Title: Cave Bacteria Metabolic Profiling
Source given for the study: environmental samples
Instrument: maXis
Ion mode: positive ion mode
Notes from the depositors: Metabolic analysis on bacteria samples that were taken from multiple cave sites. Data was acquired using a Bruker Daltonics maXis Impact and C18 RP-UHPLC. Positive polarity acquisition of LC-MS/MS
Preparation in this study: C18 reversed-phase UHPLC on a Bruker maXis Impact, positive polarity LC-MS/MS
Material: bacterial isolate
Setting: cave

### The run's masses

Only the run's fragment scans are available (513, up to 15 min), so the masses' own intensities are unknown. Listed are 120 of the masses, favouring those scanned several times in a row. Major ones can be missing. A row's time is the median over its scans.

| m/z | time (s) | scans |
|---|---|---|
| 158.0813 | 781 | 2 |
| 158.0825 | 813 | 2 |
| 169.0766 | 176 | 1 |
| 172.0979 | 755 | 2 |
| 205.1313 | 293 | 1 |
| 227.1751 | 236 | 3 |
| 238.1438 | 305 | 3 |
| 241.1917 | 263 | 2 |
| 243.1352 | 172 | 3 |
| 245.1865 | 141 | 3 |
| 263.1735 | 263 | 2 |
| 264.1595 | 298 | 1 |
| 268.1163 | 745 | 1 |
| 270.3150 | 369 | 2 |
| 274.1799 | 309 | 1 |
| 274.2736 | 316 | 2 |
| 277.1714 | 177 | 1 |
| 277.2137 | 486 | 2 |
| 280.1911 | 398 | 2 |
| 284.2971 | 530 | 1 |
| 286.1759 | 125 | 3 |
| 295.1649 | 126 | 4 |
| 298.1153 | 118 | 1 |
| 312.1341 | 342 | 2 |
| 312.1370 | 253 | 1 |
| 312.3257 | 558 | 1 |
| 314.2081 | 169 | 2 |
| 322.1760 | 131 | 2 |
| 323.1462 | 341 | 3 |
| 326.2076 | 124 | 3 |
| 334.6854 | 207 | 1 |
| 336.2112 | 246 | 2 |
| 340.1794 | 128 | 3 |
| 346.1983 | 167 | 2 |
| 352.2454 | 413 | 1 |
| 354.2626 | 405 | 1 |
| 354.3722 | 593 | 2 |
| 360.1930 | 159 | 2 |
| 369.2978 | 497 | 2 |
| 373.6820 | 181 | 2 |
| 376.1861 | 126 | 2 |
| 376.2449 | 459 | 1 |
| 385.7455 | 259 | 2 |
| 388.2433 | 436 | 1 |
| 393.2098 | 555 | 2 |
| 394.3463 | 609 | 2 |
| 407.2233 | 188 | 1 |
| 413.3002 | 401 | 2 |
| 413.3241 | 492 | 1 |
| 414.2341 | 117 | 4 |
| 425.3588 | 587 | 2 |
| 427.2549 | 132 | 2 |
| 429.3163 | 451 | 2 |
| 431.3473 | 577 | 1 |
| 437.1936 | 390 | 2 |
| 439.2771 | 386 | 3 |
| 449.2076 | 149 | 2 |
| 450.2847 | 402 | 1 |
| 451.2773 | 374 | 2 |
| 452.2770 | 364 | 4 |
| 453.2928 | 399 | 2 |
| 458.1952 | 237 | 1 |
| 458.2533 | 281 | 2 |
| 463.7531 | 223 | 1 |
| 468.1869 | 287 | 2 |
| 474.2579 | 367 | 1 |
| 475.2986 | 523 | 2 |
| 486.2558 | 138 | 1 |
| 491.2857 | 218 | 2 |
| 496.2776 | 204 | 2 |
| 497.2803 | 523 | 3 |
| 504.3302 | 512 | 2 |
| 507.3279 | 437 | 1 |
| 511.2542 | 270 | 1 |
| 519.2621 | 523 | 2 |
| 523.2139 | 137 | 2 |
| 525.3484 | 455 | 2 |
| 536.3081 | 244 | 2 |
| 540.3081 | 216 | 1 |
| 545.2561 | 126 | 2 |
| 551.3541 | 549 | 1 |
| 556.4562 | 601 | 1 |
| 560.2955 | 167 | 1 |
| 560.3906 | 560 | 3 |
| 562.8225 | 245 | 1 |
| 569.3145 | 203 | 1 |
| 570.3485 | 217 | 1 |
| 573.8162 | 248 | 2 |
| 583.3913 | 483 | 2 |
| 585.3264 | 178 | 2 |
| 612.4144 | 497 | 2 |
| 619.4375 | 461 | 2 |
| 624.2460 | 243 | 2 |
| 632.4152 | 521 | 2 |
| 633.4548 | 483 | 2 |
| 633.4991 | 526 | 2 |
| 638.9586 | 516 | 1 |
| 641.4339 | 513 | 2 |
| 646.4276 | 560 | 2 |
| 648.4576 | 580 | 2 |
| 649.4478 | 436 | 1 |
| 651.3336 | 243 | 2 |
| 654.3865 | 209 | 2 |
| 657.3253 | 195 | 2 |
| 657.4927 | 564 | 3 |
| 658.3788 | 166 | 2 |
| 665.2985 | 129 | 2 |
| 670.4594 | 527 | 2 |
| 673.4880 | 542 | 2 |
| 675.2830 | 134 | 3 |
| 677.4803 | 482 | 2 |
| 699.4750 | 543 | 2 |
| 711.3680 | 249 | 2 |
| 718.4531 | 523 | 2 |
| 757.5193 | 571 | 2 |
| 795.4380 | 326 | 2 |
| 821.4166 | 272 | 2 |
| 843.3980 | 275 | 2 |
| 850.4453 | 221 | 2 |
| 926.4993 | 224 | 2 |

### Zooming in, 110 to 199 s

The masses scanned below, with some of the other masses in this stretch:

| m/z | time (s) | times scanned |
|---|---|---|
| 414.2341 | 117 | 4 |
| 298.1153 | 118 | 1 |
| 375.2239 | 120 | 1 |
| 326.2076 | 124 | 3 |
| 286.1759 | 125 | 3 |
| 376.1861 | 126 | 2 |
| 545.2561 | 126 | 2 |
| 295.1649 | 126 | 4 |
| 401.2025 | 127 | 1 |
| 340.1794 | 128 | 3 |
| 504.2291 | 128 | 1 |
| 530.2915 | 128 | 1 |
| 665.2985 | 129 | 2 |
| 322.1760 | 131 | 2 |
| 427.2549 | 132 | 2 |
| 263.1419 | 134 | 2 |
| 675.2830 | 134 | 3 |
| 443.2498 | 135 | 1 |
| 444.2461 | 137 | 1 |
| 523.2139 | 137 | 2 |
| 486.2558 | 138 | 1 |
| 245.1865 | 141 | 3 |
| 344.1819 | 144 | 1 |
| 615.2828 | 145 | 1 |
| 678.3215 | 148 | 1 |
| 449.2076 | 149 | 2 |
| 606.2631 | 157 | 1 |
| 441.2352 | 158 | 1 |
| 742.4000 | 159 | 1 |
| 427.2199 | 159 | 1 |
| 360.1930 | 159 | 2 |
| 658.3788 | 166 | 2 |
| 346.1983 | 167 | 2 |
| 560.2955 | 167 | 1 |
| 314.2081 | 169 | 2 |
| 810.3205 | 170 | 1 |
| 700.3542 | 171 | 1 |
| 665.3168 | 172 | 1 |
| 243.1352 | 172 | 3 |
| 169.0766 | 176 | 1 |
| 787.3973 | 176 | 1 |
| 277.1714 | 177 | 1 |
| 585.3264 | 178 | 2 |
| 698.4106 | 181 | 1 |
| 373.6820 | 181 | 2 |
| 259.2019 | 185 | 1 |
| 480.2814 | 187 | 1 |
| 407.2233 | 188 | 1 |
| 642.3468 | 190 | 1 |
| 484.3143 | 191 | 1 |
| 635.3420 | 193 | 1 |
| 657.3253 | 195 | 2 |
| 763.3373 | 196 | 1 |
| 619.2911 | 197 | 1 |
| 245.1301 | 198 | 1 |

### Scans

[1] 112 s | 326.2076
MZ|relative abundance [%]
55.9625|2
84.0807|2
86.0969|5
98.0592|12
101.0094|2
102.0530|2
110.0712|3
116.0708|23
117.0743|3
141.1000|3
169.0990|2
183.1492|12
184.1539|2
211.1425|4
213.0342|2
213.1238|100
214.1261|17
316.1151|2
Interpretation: [M+H]+ of C16H27N3O4; a weak lead is Ile-Pro-Pro, CCC(C)C(N)C(=O)N1CCCC1C(=O)N1CCCC1C(=O)O or something close to it. Confidence 0.51.
Annotated peaks: 213.1238 = C10H17N2O3+; 211.1425 = C11H19N2O2+; 183.1492 = C10H19N2O+; 116.0708 = C5H10NO2+; 98.0592 = C5H8NO+; 86.0969 = C5H12N+
Candidates for C16H27N3O4 [M+H]+, with the chance of each: 0.38 Ile-Pro-Pro, CCC(C)C(N)C(=O)N1CCCC1C(=O)N1CCCC1C(=O)O; 0.30 Leu-Pro-Pro, CC(C)CC(N)C(=O)N1CCCC1C(=O)N1CCCC1C(=O)O; 0.32 none of these

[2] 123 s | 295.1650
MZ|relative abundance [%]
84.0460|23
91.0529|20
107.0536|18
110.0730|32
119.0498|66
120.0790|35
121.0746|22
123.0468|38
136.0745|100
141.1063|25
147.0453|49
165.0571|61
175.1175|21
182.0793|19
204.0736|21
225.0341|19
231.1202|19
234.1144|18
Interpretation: Tentative composition C15H23N2O4+. Confidence 0.58.
Annotated peaks: 234.1144 = C13H16NO3+ (loss of C2H7NO); 182.0793 = C9H12NO3+; 147.0453 = C9H7O2+; 136.0745 = C8H10NO+; 121.0746 = C7H9N2+; 119.0498 = C8H7O+; 91.0529 = C7H7+; 84.0460 = C4H6NO+
Candidates for C15H22N2O4 [M+H]+, with the chance of each: 0.04 3-(4-hydroxyphenyl)-2-(pentylcarbamoylamino)propanoic acid, CCCCCNC(=O)NC(Cc1ccc(O)cc1)C(=O)O; 0.04 CCC(CC)NC(=O)NC(Cc1ccc(O)cc1)C(=O)O; 0.03 CCC(C)(C)NC(=O)NC(Cc1ccc(O)cc1)C(=O)O; 0.89 none of these

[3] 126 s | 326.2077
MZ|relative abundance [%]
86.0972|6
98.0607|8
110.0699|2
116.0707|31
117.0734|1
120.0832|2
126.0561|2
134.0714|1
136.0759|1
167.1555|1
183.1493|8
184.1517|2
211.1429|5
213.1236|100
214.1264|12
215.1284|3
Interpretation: [M+H]+ of C16H27N3O4; a weak lead is Ile-Pro-Pro, CCC(C)C(N)C(=O)N1CCCC1C(=O)N1CCCC1C(=O)O or something close to it. Confidence 0.52. Class: Polypeptides.
Annotated peaks: 213.1236 = C10H17N2O3+; 211.1429 = C11H19N2O2+; 183.1493 = C10H19N2O+; 116.0707 = C5H10NO2+; 98.0607 = C5H8NO+; 86.0972 = C5H12N+
Candidates for C16H27N3O4 [M+H]+, with the chance of each: 0.38 Ile-Pro-Pro, CCC(C)C(N)C(=O)N1CCCC1C(=O)N1CCCC1C(=O)O; 0.30 Leu-Pro-Pro, CC(C)CC(N)C(=O)N1CCCC1C(=O)N1CCCC1C(=O)O; 0.32 none of these

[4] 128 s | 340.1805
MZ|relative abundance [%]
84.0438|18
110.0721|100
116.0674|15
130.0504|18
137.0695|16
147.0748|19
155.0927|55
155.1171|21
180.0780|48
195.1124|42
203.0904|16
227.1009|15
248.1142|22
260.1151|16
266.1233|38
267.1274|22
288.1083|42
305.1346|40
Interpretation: By mass alone: 147.0748 C5H11N2O3+.

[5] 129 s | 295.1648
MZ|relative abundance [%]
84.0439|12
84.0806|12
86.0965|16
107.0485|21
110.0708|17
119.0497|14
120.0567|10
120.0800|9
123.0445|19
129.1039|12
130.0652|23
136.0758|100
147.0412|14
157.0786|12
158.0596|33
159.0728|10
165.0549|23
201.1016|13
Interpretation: Ion C15H23N2O4+, likely [M+H]+ of C15H22N2O4; structure open. Confidence 0.83.
Annotated peaks: 201.1016 = C12H13N2O+; 165.0549 = C9H9O3+; 158.0596 = C10H8NO+; 147.0412 = C4H7N2O4+; 136.0758 = C8H10NO+; 130.0652 = C9H8N+; 129.1039 = C6H13N2O+; 123.0445 = C7H7O2+; 120.0800 = C8H10N+; 119.0497 = C8H7O+; 107.0485 = C7H7O+; 86.0965 = C5H12N+; 84.0806 = C5H10N+; 84.0439 = C4H6NO+

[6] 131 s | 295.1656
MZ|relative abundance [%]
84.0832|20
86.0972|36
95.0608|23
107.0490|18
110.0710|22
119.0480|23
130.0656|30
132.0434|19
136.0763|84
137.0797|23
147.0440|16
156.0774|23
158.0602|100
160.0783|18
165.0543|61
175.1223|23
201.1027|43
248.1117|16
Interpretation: [M+H]+ of C15H22N2O4; probably H-Tyr-Leu-OH, CC(C)CC(NC(=O)C(N)Cc1ccc(O)cc1)C(=O)O or a near isomer. This scan alone may not settle the call. Confidence 0.86.
Annotated peaks: 201.1027 = C12H13N2O+; 175.1223 = C11H15N2+; 165.0543 = C9H9O3+; 158.0602 = C10H8NO+; 147.0440 = C9H7O2+; 136.0763 = C8H10NO+; 132.0434 = C8H6NO+; 130.0656 = C9H8N+; 119.0480 = C8H7O+; 107.0490 = C7H7O+; 95.0608 = C5H7N2+; 86.0972 = C5H12N+
Candidates for C15H22N2O4 [M+H]+, with the chance of each: 0.33 H-Tyr-Leu-OH, CC(C)CC(NC(=O)C(N)Cc1ccc(O)cc1)C(=O)O; 0.08 H-Tyr-Ile-OH, CCC(C)C(NC(=O)C(N)Cc1ccc(O)cc1)C(=O)O; 0.59 none of these

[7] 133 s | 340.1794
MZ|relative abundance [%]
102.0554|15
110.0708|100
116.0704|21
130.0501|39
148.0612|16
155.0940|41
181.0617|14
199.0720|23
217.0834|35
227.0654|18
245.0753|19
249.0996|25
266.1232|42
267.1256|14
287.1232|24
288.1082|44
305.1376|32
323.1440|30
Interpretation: Reads as metal adduct ion. Confidence 0.62.

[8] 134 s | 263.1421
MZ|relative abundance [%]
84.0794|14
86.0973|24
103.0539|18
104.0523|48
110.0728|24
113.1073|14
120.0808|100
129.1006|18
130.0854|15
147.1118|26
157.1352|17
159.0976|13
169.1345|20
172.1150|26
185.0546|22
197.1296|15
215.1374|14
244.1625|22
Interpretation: Tentative composition C11H23N2O3S+. Confidence 0.58.
Annotated peaks: 215.1374 = C10H19N2O3+ (loss of CH4S); 197.1296 = C10H17N2O2+; 172.1150 = C9H18NS+ (loss of C2H5NO3); 169.1345 = C9H17N2O+ (loss of C2H6O2S); 157.1352 = C8H17N2O+; 147.1118 = C6H15N2O2+; 130.0854 = C6H12NO2+; 129.1006 = C6H13N2O+; 120.0808 = C8H10N+; 113.1073 = C6H13N2+; 104.0523 = C4H10NS+; 103.0539 = C8H7+; 86.0973 = C5H12N+; 84.0794 = C5H10N+
Candidates for C11H22N2O3S [M+H]+, with the chance of each: 0.38 methionylisoleucine, CCC(C)C(NC(=O)C(N)CCSC)C(=O)O; 0.62 none of these

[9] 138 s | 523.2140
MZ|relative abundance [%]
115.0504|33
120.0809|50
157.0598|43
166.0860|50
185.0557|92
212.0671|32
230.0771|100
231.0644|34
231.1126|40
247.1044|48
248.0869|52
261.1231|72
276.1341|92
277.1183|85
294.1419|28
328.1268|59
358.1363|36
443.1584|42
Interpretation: Ion C22H31N6O9+, likely [M+H]+ of C22H30N6O9; structure open. Confidence 0.87.
Annotated peaks: 443.1584 = C21H23N4O7+; 276.1341 = C14H18N3O3+; 261.1231 = C14H17N2O3+; 248.0869 = C8H14N3O6+; 247.1044 = C8H15N4O5+; 231.1126 = C13H15N2O2+; 230.0771 = C8H12N3O5+; 212.0671 = C8H10N3O4+; 166.0860 = C9H12NO2+; 157.0598 = C6H9N2O3+; 120.0809 = C8H10N+; 115.0504 = C4H7N2O2+
Candidates for C22H30N6O9 [M+H]+, with the chance of each: 0.20 NC(=O)CCC(NC(=O)C(CC(=O)O)NC(=O)C(N)CC(N)=O)C(=O)NC(Cc1ccccc1)C(=O)O (in silico); 0.80 none of these

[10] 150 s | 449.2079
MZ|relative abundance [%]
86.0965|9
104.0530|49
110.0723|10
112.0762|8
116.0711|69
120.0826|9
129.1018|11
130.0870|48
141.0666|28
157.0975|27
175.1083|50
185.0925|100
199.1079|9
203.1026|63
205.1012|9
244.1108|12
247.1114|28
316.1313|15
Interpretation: [M+H]+ of C18H32N4O7S; a weak lead is CSCCC(NC(=O)C(NC(=O)C(N)C(C)O)C(C)O)C(=O)N1CCCC1C(=O)O or something close to it. Confidence 0.54. Class: Carboxylic acids and derivatives. This scan alone may not settle the call.
Annotated peaks: 247.1114 = C10H19N2O3S+; 203.1026 = C8H15N2O4+; 199.1079 = C9H15N2O3+; 185.0925 = C8H13N2O3+; 175.1083 = C7H15N2O3+; 157.0975 = C7H13N2O2+; 141.0666 = C6H9N2O2+; 130.0870 = C6H12NO2+; 129.1018 = C6H13N2O+; 116.0711 = C5H10NO2+; 112.0762 = C6H10NO+; 110.0723 = C5H8N3+; 104.0530 = C4H10NS+; 86.0965 = C5H12N+

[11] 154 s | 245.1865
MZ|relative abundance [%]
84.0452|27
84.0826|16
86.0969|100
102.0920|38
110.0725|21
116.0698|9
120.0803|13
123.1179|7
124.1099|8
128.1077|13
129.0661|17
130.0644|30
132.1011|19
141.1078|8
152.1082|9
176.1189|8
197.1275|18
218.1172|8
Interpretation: Tentative composition C12H25N2O3+. This scan alone may not settle the call. Confidence 0.71.
Annotated peaks: 197.1275 = C10H17N2O2+; 152.1082 = C9H14NO+; 132.1011 = C6H14NO2+; 130.0644 = C9H8N+; 129.0661 = C5H9N2O2+; 128.1077 = C7H14NO+; 123.1179 = C9H15+; 120.0803 = C8H10N+; 116.0698 = C5H10NO2+; 102.0920 = C5H12NO+; 86.0969 = C5H12N+; 84.0826 = C5H10N+; 84.0452 = C4H6NO+

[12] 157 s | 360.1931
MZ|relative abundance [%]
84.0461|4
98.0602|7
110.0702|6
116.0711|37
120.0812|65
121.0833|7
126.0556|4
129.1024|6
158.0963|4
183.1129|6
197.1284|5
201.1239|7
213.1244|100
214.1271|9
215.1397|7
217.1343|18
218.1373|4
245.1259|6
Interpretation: [M+H]+ of C19H25N3O4; probably Phe-Pro-Pro, NC(Cc1ccccc1)C(=O)N1CCCC1C(=O)N1CCCC1C(=O)O or a near isomer. Confidence 0.73.
Annotated peaks: 245.1259 = C14H17N2O2+; 217.1343 = C13H17N2O+; 215.1397 = C10H19N2O3+; 213.1244 = C10H17N2O3+; 201.1239 = C9H17N2O3+; 197.1284 = C10H17N2O2+; 183.1129 = C9H15N2O2+; 158.0963 = C11H12N+; 129.1024 = C6H13N2O+; 120.0812 = C8H10N+; 116.0711 = C5H10NO2+; 110.0702 = C5H8N3+; 98.0602 = C5H8NO+; 84.0461 = C4H6NO+

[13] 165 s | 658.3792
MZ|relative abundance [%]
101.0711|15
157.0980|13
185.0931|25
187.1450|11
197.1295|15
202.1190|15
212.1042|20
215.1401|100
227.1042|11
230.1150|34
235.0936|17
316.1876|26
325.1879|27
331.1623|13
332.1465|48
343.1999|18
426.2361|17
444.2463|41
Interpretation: Ion C29H52N7O10+, likely [M+H]+ of C29H51N7O10; structure open. Confidence 0.71.
Annotated peaks: 215.1401 = C10H19N2O3+; 212.1042 = C9H14N3O3+; 202.1190 = C8H16N3O3+; 197.1295 = C10H17N2O2+; 187.1450 = C9H19N2O2+; 185.0931 = C8H13N2O3+; 157.0980 = C7H13N2O2+; 101.0711 = C4H9N2O+

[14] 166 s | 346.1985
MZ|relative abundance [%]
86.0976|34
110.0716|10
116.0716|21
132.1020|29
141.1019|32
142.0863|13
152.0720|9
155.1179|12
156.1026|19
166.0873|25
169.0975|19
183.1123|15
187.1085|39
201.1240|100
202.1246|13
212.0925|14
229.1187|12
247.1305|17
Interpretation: Ion C15H28N3O6+, likely [M+H]+ of C15H27N3O6; structure open. This scan alone may not settle the call. Confidence 0.88.
Annotated peaks: 247.1305 = C10H19N2O5+ (loss of C5H9NO); 229.1187 = C10H17N2O4+; 212.0925 = C10H14NO4+; 201.1240 = C9H17N2O3+; 187.1085 = C8H15N2O3+; 183.1123 = C9H15N2O2+; 169.0975 = C8H13N2O2+; 166.0873 = C9H12NO2+; 156.1026 = C8H14NO2+; 155.1179 = C8H15N2O+; 152.0720 = C8H10NO2+; 142.0863 = C7H12NO2+; 141.1019 = C7H13N2O+; 132.1020 = C6H14NO2+; 116.0716 = C5H10NO2+; 110.0716 = C5H8N3+; 86.0976 = C5H12N+
Candidates for C15H27N3O6 [M+H]+, with the chance of each: 0.12 Val-Asp-Leu, CC(C)CC(NC(=O)C(CC(=O)O)NC(=O)C(N)C(C)C)C(=O)O; 0.04 Val-Asp-Ile, CCC(C)C(NC(=O)C(CC(=O)O)NC(=O)C(N)C(C)C)C(=O)O; 0.84 none of these

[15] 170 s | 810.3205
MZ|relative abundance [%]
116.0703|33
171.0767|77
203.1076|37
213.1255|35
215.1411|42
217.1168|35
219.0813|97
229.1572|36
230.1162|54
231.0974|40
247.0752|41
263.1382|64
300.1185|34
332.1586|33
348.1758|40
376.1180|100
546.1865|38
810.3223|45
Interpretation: By mass alone: 116.0703 C5H10NO2+.

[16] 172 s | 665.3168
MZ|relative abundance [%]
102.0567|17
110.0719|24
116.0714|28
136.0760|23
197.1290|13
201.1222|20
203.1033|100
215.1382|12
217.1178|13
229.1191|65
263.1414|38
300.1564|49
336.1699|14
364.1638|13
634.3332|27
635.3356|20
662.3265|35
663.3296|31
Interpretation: Ion C30H45N6O11+, likely [M+H]+ of C30H44N6O11; structure open. This scan alone may not settle the call. Confidence 0.88.
Annotated peaks: 215.1382 = C10H19N2O3+; 197.1290 = C10H17N2O2+; 136.0760 = C8H10NO+; 116.0714 = C5H10NO2+; 110.0719 = C5H8N3+; 102.0567 = C4H8NO2+

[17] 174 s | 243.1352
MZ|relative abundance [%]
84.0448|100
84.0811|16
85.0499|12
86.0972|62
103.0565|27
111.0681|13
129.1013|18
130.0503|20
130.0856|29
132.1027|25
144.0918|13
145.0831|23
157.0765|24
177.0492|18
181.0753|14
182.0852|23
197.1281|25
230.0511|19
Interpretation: Tentative composition C11H19N2O4+. Confidence 0.80.
Annotated peaks: 197.1281 = C10H17N2O2+ (loss of CH2O2); 157.0765 = C10H9N2+; 132.1027 = C6H14NO2+; 130.0856 = C6H12NO2+; 130.0503 = C5H8NO3+; 129.1013 = C6H13N2O+; 86.0972 = C5H12N+; 84.0811 = C5H10N+; 84.0448 = C4H6NO+
Candidates for C11H18N2O4 [M+H]+, with the chance of each: 0.18 Pyroglutamylleucine, CC(C)CC(NC(=O)C1CCC(=O)N1)C(=O)O; 0.03 2-[(5-oxopyrrolidine-2-carbonyl)amino]hexanoic acid, CCCCC(NC(=O)C1CCC(=O)N1)C(=O)O; 0.79 none of these

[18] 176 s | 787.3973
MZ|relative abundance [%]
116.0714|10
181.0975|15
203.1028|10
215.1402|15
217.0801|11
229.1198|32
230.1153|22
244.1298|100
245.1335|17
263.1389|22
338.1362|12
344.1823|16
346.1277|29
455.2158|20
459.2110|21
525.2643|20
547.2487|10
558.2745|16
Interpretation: By mass alone: 116.0714 C5H10NO2+.

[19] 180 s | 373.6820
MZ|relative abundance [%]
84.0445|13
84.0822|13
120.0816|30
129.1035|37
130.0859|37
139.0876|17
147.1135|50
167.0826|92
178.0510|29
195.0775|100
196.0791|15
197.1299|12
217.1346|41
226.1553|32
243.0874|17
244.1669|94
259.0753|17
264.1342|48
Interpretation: By mass alone: 84.0822 C5H10N+.

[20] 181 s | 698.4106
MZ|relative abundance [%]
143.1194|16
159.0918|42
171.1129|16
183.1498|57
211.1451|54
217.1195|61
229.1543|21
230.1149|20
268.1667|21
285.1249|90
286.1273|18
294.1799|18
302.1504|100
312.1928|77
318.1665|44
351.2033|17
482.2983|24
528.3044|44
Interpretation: Ion C32H56N7O10+, likely [M+H]+ of C32H55N7O10; structure open. This scan alone may not settle the call. Confidence 0.90.
Annotated peaks: 302.1504 = C16H20N3O3+; 229.1543 = C11H21N2O3+; 211.1451 = C11H19N2O2+; 183.1498 = C10H19N2O+; 171.1129 = C8H15N2O2+; 159.0918 = C10H11N2+; 143.1194 = C7H15N2O+

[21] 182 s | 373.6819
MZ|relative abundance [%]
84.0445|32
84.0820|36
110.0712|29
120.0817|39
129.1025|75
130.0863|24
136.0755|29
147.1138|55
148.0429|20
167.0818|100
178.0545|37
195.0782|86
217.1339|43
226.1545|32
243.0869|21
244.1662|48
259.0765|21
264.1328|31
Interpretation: By mass alone: 84.0820 C5H10N+. Often a marker: 84.0820 (lysine or pipecolate immonium); isomers are possible.

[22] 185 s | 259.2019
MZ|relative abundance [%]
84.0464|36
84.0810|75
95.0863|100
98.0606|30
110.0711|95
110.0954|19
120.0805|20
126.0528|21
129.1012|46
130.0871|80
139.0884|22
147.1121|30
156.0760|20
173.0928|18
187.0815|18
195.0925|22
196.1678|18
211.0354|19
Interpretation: Ion C13H27N2O3+, likely [M+H]+ of C13H26N2O3; structure open. This scan alone may not settle the call. Confidence 0.76.
Annotated peaks: 196.1678 = C12H22NO+ (loss of CH5NO2); 173.0928 = C7H13N2O3+ (loss of C6H14); 147.1121 = C6H15N2O2+; 139.0884 = C7H11N2O+; 130.0871 = C6H12NO2+; 129.1012 = C6H13N2O+; 120.0805 = C8H10N+; 110.0954 = C7H12N+; 98.0606 = C5H8NO+; 95.0863 = C7H11+; 84.0810 = C5H10N+
Candidates for C13H26N2O3 [M+H]+, with the chance of each: 0.04 2-amino-6-(heptanoylamino)hexanoic acid, CCCCCCC(=O)NCCCCC(N)C(=O)O (in silico); 0.03 6-amino-2-(heptanoylamino)hexanoic acid, CCCCCCC(=O)NC(CCCCN)C(=O)O (in silico); 0.03 6-amino-2-(4,4-dimethylpentanoylamino)hexanoic acid, CC(C)(C)CCC(=O)NC(CCCCN)C(=O)O; 0.90 none of these

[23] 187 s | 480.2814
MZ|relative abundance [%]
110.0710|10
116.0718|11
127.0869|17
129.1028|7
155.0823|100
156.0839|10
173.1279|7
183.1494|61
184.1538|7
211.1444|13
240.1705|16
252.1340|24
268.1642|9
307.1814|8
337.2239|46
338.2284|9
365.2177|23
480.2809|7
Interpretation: [M+H]+ of C23H37N5O6; a weak lead is CCC(C)C(NC(=O)C1CCCN1C(=O)CNC(=O)C1CCCN1)C(=O)N1CCCC1C(=O)O or something close to it. Confidence 0.54.
Annotated peaks: 480.2809 = precursor; 365.2177 = C18H29N4O4+; 307.1814 = C20H23N2O+; 252.1340 = C12H18N3O3+; 240.1705 = C12H22N3O2+; 211.1444 = C11H19N2O2+; 183.1494 = C10H19N2O+; 173.1279 = C8H17N2O2+; 155.0823 = C7H11N2O2+; 129.1028 = C6H13N2O+; 127.0869 = C6H11N2O+; 116.0718 = C5H10NO2+; 110.0710 = C5H8N3+

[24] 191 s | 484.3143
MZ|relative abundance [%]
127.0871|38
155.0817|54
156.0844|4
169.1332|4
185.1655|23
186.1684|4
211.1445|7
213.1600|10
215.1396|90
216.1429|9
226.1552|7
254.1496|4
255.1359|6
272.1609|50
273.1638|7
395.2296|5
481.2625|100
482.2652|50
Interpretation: Ion C23H42N5O6+, likely [M+H]+ of C23H41N5O6; structure open. Confidence 0.95. Class: Polypeptides.
Annotated peaks: 395.2296 = C19H31N4O5+ (loss of C4H11NO); 272.1609 = C12H22N3O4+; 254.1496 = C12H20N3O3+; 226.1552 = C11H20N3O2+; 215.1396 = C10H19N2O3+; 213.1600 = C11H21N2O2+; 211.1445 = C11H19N2O2+; 185.1655 = C10H21N2O+; 169.1332 = C9H17N2O+; 155.0817 = C7H11N2O2+; 127.0871 = C6H11N2O+

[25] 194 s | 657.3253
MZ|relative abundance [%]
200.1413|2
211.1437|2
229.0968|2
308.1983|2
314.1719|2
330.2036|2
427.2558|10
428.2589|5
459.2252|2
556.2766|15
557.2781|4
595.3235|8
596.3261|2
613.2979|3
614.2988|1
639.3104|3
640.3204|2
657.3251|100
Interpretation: Tentative composition C30H46N6NaO9+. Another ion of the same compound would help confirm this. Confidence 0.60.
Annotated peaks: 657.3251 = precursor; 639.3104 = C30H44N6NaO8+ (loss of H2O); 595.3235 = C29H44N6NaO6+ (loss of CH2O3)

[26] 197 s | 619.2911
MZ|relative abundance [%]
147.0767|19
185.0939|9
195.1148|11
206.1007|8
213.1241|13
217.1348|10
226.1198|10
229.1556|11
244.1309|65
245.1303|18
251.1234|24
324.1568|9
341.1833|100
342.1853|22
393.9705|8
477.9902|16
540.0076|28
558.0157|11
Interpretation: Ion C29H43N6O7S+, likely [M+H]+ of C29H42N6O7S; structure open. Confidence 0.81.
Annotated peaks: 229.1556 = C11H21N2O3+; 213.1241 = C10H17N2O3+; 185.0939 = C8H13N2O3+; 147.0767 = C5H11N2O3+
Candidates for C29H42N6O7S [M+H]+, with the chance of each: 0.19 CSCCC(N)C(=O)NC(Cc1ccccc1)C(=O)N1CCCC1C(=O)N1CCCC1C(=O)NC(CCC(N)=O)C(=O)O (in silico); 0.81 none of these

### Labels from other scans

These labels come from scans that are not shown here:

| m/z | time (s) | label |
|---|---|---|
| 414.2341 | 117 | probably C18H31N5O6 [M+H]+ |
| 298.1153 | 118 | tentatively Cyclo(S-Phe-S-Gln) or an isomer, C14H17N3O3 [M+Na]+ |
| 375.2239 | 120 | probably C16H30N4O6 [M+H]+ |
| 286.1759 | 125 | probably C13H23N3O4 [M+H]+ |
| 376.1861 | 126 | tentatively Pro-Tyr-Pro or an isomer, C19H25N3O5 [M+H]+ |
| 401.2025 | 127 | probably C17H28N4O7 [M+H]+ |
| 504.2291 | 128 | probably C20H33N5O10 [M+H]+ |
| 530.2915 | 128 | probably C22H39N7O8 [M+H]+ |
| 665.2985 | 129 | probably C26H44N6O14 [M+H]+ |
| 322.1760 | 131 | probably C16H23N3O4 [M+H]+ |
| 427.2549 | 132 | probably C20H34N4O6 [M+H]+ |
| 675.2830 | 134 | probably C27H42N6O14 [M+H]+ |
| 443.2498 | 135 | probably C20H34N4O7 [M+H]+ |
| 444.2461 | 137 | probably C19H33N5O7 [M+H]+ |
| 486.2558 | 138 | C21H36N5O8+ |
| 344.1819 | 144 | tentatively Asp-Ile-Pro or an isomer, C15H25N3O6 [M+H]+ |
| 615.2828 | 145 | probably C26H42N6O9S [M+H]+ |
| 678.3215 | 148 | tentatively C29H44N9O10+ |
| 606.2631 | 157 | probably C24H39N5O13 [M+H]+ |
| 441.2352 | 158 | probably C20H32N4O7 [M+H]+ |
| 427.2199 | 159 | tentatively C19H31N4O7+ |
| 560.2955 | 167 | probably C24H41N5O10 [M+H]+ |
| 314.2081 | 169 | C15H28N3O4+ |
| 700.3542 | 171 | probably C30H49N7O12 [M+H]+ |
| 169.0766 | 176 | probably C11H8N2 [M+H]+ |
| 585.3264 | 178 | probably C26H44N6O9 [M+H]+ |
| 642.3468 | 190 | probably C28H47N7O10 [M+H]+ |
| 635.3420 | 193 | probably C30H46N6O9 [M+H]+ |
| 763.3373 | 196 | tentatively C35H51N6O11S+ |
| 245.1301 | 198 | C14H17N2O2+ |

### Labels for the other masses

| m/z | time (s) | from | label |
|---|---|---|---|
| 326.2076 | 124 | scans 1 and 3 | tentatively Ile-Pro-Pro or an isomer, C16H27N3O4 [M+H]+ |
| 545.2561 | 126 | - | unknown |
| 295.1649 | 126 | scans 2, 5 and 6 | likely H-Tyr-Leu-OH or an isomer, C15H22N2O4 [M+H]+ |
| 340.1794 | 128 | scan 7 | probably a metal adduct ion |
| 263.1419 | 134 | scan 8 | tentatively C11H23N2O3S+ |
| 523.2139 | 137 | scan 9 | probably C22H30N6O9 [M+H]+ |
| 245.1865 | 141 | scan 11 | tentatively C12H25N2O3+ |
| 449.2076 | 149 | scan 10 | tentatively CSCCC(NC(=O)C(NC(=O)C(N)C(C)O)C(C)O)C(=O)N1CCCC1C(=O)O or an isomer, C18H32N4O7S [M+H]+ |
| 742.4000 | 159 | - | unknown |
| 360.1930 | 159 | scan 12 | likely Phe-Pro-Pro or an isomer, C19H25N3O4 [M+H]+ |
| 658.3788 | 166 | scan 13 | probably C29H51N7O10 [M+H]+ |
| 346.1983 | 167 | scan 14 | probably C15H27N3O6 [M+H]+ |
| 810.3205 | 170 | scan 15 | unknown |
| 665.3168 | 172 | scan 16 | probably C30H44N6O11 [M+H]+ |
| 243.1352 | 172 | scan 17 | tentatively C11H19N2O4+ |
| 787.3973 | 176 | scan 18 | unknown |
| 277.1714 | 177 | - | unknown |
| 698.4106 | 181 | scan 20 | probably C32H55N7O10 [M+H]+ |
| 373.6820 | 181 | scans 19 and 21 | unknown |
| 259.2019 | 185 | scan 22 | probably C13H26N2O3 [M+H]+ |
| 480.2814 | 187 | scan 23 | tentatively CCC(C)C(NC(=O)C1CCCN1C(=O)CNC(=O)C1CCCN1)C(=O)N1CCCC1C(=O)O or an isomer, C23H37N5O6 [M+H]+ |
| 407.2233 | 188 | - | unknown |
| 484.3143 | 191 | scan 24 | probably C23H41N5O6 [M+H]+ |
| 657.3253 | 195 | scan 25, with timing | probably [M+Na]+ of the molecule that gives 635.3420 (C30H46N6O9) |
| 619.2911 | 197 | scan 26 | probably C29H42N6O7S [M+H]+ |

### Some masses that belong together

- At 193 s, 2 masses probably come from one molecule, C30H46N6O9: 635.3420 [M+H]+ and 657.3253 [M+Na]+.